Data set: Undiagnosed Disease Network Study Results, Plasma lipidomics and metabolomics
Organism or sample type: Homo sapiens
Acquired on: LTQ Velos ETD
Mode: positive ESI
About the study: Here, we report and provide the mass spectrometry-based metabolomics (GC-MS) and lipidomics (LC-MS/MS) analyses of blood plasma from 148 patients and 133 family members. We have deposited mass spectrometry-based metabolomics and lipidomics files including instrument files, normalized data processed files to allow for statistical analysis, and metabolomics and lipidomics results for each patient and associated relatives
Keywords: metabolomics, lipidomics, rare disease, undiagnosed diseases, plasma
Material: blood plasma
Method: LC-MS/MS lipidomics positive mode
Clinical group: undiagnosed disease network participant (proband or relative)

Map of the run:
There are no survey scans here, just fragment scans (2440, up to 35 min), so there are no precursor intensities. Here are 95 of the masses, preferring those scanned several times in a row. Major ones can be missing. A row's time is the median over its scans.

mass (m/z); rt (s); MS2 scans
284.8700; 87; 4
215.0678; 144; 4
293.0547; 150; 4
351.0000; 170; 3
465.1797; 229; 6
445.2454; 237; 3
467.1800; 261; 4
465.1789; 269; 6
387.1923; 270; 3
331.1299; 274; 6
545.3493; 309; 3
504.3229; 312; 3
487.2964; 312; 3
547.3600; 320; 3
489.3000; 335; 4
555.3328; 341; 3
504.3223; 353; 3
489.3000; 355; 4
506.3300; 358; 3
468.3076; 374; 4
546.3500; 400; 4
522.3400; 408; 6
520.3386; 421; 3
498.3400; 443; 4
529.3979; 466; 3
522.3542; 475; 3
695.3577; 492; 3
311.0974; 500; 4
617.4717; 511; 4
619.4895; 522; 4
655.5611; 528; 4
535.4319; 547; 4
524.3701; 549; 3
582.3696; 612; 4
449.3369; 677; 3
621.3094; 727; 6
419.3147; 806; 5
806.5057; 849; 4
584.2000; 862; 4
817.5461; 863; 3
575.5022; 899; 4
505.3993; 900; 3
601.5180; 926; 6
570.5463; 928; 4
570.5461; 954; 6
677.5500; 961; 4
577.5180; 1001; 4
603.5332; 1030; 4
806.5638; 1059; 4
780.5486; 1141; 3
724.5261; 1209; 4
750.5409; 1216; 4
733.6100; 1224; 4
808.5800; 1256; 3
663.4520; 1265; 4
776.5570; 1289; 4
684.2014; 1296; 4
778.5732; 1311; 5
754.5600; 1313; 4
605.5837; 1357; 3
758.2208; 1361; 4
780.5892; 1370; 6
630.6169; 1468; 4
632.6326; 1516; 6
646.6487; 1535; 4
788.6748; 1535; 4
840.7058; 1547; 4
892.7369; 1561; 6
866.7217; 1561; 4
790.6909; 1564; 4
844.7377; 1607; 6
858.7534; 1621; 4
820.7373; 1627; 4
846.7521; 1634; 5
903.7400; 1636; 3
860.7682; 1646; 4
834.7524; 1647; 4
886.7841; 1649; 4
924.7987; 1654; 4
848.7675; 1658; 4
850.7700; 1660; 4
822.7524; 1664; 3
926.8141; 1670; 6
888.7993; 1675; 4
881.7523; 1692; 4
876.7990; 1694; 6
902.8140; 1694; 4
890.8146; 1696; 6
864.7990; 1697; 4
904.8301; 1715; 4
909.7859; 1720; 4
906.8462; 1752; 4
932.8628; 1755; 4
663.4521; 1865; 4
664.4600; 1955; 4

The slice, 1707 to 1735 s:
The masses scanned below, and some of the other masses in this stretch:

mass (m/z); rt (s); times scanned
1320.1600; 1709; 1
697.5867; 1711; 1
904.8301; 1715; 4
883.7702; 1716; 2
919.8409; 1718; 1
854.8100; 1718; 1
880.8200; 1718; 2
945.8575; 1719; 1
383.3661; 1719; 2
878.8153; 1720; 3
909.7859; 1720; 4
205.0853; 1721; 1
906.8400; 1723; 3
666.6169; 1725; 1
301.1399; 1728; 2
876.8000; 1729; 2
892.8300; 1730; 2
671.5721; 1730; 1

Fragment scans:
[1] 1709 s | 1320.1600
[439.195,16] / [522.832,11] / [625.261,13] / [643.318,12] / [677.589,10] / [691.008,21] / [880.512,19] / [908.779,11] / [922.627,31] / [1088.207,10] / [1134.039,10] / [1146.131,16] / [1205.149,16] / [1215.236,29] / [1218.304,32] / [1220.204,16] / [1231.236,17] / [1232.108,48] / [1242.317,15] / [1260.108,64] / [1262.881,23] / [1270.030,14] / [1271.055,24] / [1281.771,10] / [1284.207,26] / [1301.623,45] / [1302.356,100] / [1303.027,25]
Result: Ion formula probably C90H152NaO4+. This ion alone may not settle the call.

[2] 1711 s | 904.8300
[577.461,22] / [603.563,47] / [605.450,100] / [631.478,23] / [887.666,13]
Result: Ion formula probably C57H110NO6+. Some main peaks are unassigned, so the spectrum may be mixed.

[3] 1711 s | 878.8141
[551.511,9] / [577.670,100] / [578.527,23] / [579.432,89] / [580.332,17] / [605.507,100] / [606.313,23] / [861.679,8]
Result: Ion formula probably C55H108NO6+. Some main peaks are unassigned, so the spectrum may be mixed.

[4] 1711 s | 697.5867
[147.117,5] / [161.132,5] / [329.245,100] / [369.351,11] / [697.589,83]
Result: Tentatively the lipid CE 20:3 (C47H78O2, [M+Na]+).
Assigned peaks:
  m/z 147.117 C11H15+
  m/z 161.132 C12H17+
  m/z 329.245 C20H34NaO2+
  m/z 369.351 C27H45+
  m/z 697.589 precursor

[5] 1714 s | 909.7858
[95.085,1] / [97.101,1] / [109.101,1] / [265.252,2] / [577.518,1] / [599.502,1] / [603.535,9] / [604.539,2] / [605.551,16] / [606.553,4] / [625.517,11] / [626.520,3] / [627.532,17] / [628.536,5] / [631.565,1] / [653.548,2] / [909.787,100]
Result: Likely formula C57H106O6 ([M+Na]+, ion C57H106NaO6+). Likely class: Glycerolipids.
Assigned peaks:
  m/z 95.085 C7H11+
  m/z 97.101 C7H13+
  m/z 109.101 C8H13+
  m/z 265.252 C18H33O+
  m/z 603.535 C39H71O4+
  m/z 605.551 C39H73O4+
  m/z 625.517 C39H70NaO4+
  m/z 653.548 C41H74NaO4+
  m/z 909.787 precursor

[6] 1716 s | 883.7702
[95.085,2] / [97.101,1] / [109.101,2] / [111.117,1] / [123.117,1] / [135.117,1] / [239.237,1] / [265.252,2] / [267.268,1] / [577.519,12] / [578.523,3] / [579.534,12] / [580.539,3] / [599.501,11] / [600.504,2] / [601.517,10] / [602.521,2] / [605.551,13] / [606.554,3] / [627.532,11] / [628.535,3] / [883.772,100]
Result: Likely formula C55H104O6 ([M+Na]+, ion C55H104NaO6+). Likely class: Glycerolipids.
Assigned peaks:
  m/z 95.085 C7H11+
  m/z 97.101 C7H13+
  m/z 109.101 C8H13+
  m/z 111.117 C8H15+
  m/z 123.117 C9H15+
  m/z 135.117 C10H15+
  m/z 239.237 C16H31O+
  m/z 265.252 C18H33O+
  m/z 267.268 C18H35O+
  m/z 577.519 C37H69O4+
  m/z 579.534 C37H71O4+
  m/z 599.501 C37H68NaO4+
  m/z 605.551 C39H73O4+
  m/z 627.532 C39H72NaO4+
  m/z 883.772 precursor

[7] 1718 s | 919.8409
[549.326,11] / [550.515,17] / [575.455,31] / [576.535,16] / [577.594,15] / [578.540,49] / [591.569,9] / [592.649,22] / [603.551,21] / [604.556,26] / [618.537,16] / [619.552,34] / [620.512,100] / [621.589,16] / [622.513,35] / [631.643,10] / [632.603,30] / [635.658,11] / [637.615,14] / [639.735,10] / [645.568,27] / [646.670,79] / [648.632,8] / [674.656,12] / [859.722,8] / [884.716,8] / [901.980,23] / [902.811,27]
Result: Ion formula probably C57H111N2O6+. This ion alone may not settle the call.

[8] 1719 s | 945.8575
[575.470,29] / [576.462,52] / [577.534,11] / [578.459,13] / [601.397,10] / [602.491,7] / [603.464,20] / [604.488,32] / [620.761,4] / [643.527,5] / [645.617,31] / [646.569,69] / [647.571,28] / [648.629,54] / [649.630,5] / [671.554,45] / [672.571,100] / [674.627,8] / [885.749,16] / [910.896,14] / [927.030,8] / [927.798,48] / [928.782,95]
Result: Ion formula C59H113N2O6+; adduct and structure open. This ion alone may not settle the call.

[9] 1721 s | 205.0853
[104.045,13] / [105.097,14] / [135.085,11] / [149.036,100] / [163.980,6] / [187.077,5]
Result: Ion formula C12H13O3+; adduct and structure open. A better scan would help confirm this. Some main peaks are unassigned, so the spectrum may be mixed.

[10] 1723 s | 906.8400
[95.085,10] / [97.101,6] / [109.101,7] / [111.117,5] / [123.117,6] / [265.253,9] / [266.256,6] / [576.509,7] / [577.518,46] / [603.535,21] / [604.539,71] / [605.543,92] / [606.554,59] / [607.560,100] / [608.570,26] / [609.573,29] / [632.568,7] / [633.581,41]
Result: Ion formula probably C57H110NO6+. The selected precursor is its M+2 isotope peak.

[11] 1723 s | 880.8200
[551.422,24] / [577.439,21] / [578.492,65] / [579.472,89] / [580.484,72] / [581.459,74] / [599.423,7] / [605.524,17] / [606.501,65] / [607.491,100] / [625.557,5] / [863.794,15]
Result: Ion formula probably C55H108NO6+. The selected precursor is its M+2 isotope peak.

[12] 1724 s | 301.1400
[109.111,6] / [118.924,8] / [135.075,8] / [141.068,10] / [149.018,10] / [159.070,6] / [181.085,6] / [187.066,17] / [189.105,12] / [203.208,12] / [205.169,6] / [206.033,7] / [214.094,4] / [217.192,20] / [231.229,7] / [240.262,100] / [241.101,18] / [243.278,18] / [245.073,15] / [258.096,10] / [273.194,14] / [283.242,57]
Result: Ion formula probably C16H22NaO4+. A better scan would help confirm this.

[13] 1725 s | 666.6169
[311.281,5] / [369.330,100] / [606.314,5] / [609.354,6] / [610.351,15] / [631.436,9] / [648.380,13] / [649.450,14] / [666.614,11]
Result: Ion formula probably C45H80NO2+. A better scan would help confirm this. Some main peaks are unassigned, so the spectrum may be mixed.

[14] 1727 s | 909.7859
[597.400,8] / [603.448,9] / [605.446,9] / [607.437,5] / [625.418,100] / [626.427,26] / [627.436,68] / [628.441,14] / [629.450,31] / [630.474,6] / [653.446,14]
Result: Ion formula C57H106NaO6+; adduct and structure open. A better scan would help confirm this. Some main peaks are unassigned, so the spectrum may be mixed.

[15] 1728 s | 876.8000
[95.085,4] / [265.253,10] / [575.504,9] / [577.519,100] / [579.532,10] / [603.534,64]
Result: Level 3: TG 52:2 | C55H102O6 | [M+NH4]+.
Assigned peaks:
  m/z 95.085 C7H11+
  m/z 265.253 C18H33O+
  m/z 575.504 C37H67O4+
  m/z 577.519 C37H69O4+
  m/z 579.532 C37H71O4+
  m/z 603.534 C39H71O4+

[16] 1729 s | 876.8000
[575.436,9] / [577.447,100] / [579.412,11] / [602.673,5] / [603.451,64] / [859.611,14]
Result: Ion formula probably C55H106NO6+. A better scan would help confirm this. Some main peaks are unassigned, so the spectrum may be mixed.

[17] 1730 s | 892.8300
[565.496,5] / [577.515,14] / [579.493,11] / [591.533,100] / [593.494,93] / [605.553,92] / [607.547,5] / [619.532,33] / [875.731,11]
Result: Ion formula C56H110NO6+; adduct and structure open. A better scan would help confirm this.

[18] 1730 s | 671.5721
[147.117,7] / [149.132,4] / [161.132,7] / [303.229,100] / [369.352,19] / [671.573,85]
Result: Tentatively the lipid CE 18:2 (C45H76O2, [M+Na]+).
Assigned peaks:
  m/z 147.117 C11H15+
  m/z 149.132 C11H17+
  m/z 161.132 C12H17+
  m/z 303.229 C18H32NaO2+
  m/z 369.352 C27H45+
  m/z 671.573 precursor

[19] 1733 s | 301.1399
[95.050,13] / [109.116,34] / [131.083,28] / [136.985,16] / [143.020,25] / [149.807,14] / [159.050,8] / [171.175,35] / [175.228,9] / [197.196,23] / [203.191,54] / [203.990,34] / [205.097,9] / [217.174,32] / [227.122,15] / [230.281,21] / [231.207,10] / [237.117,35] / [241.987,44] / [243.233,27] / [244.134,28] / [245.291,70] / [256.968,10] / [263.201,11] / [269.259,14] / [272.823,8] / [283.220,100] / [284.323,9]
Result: Ion formula probably C16H22NaO4+. A better scan would help confirm this.

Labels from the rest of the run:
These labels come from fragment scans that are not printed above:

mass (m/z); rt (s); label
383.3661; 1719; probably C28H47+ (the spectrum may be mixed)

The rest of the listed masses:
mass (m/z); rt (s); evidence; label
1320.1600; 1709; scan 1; tentatively C90H152NaO4+
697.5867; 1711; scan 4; tentatively CE 20:3, C47H78O2 [M+Na]+
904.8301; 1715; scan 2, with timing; probably [M+NH4]+ of the molecule that gives 909.7859 (C57H106O6)
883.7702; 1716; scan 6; probably C55H104O6 [M+Na]+
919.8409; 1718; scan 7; tentatively C57H111N2O6+
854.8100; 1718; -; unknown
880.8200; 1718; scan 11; perhaps an isotope peak of C55H108NO6+
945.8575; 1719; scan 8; probably C59H113N2O6+
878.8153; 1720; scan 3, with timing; probably [M+NH4]+ of the molecule that gives 883.7702 (C55H104O6)
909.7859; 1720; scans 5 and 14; probably C57H106O6 [M+Na]+
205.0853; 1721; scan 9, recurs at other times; probably C12H13O3+ (the spectrum may be mixed) (perhaps background, or a peak's tail)
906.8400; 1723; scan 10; perhaps an isotope peak of C57H110NO6+
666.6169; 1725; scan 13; tentatively C45H80NO2+ (the spectrum may be mixed)
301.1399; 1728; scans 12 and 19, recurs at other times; tentatively C16H22NaO4+ (perhaps background, or a peak's tail)
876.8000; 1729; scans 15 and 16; TG 52:2, C55H102O6 [M+NH4]+
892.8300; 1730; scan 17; probably C56H110NO6+
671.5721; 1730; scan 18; tentatively CE 18:2, C45H76O2 [M+Na]+

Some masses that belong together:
- At 1716 s, 2 masses probably come from one molecule, C55H104O6: 883.7702 [M+Na]+ and 878.8153 [M+NH4]+.
- At 1720 s, 2 masses probably come from one molecule, C57H106O6: 909.7859 [M+Na]+ and 904.8301 [M+NH4]+.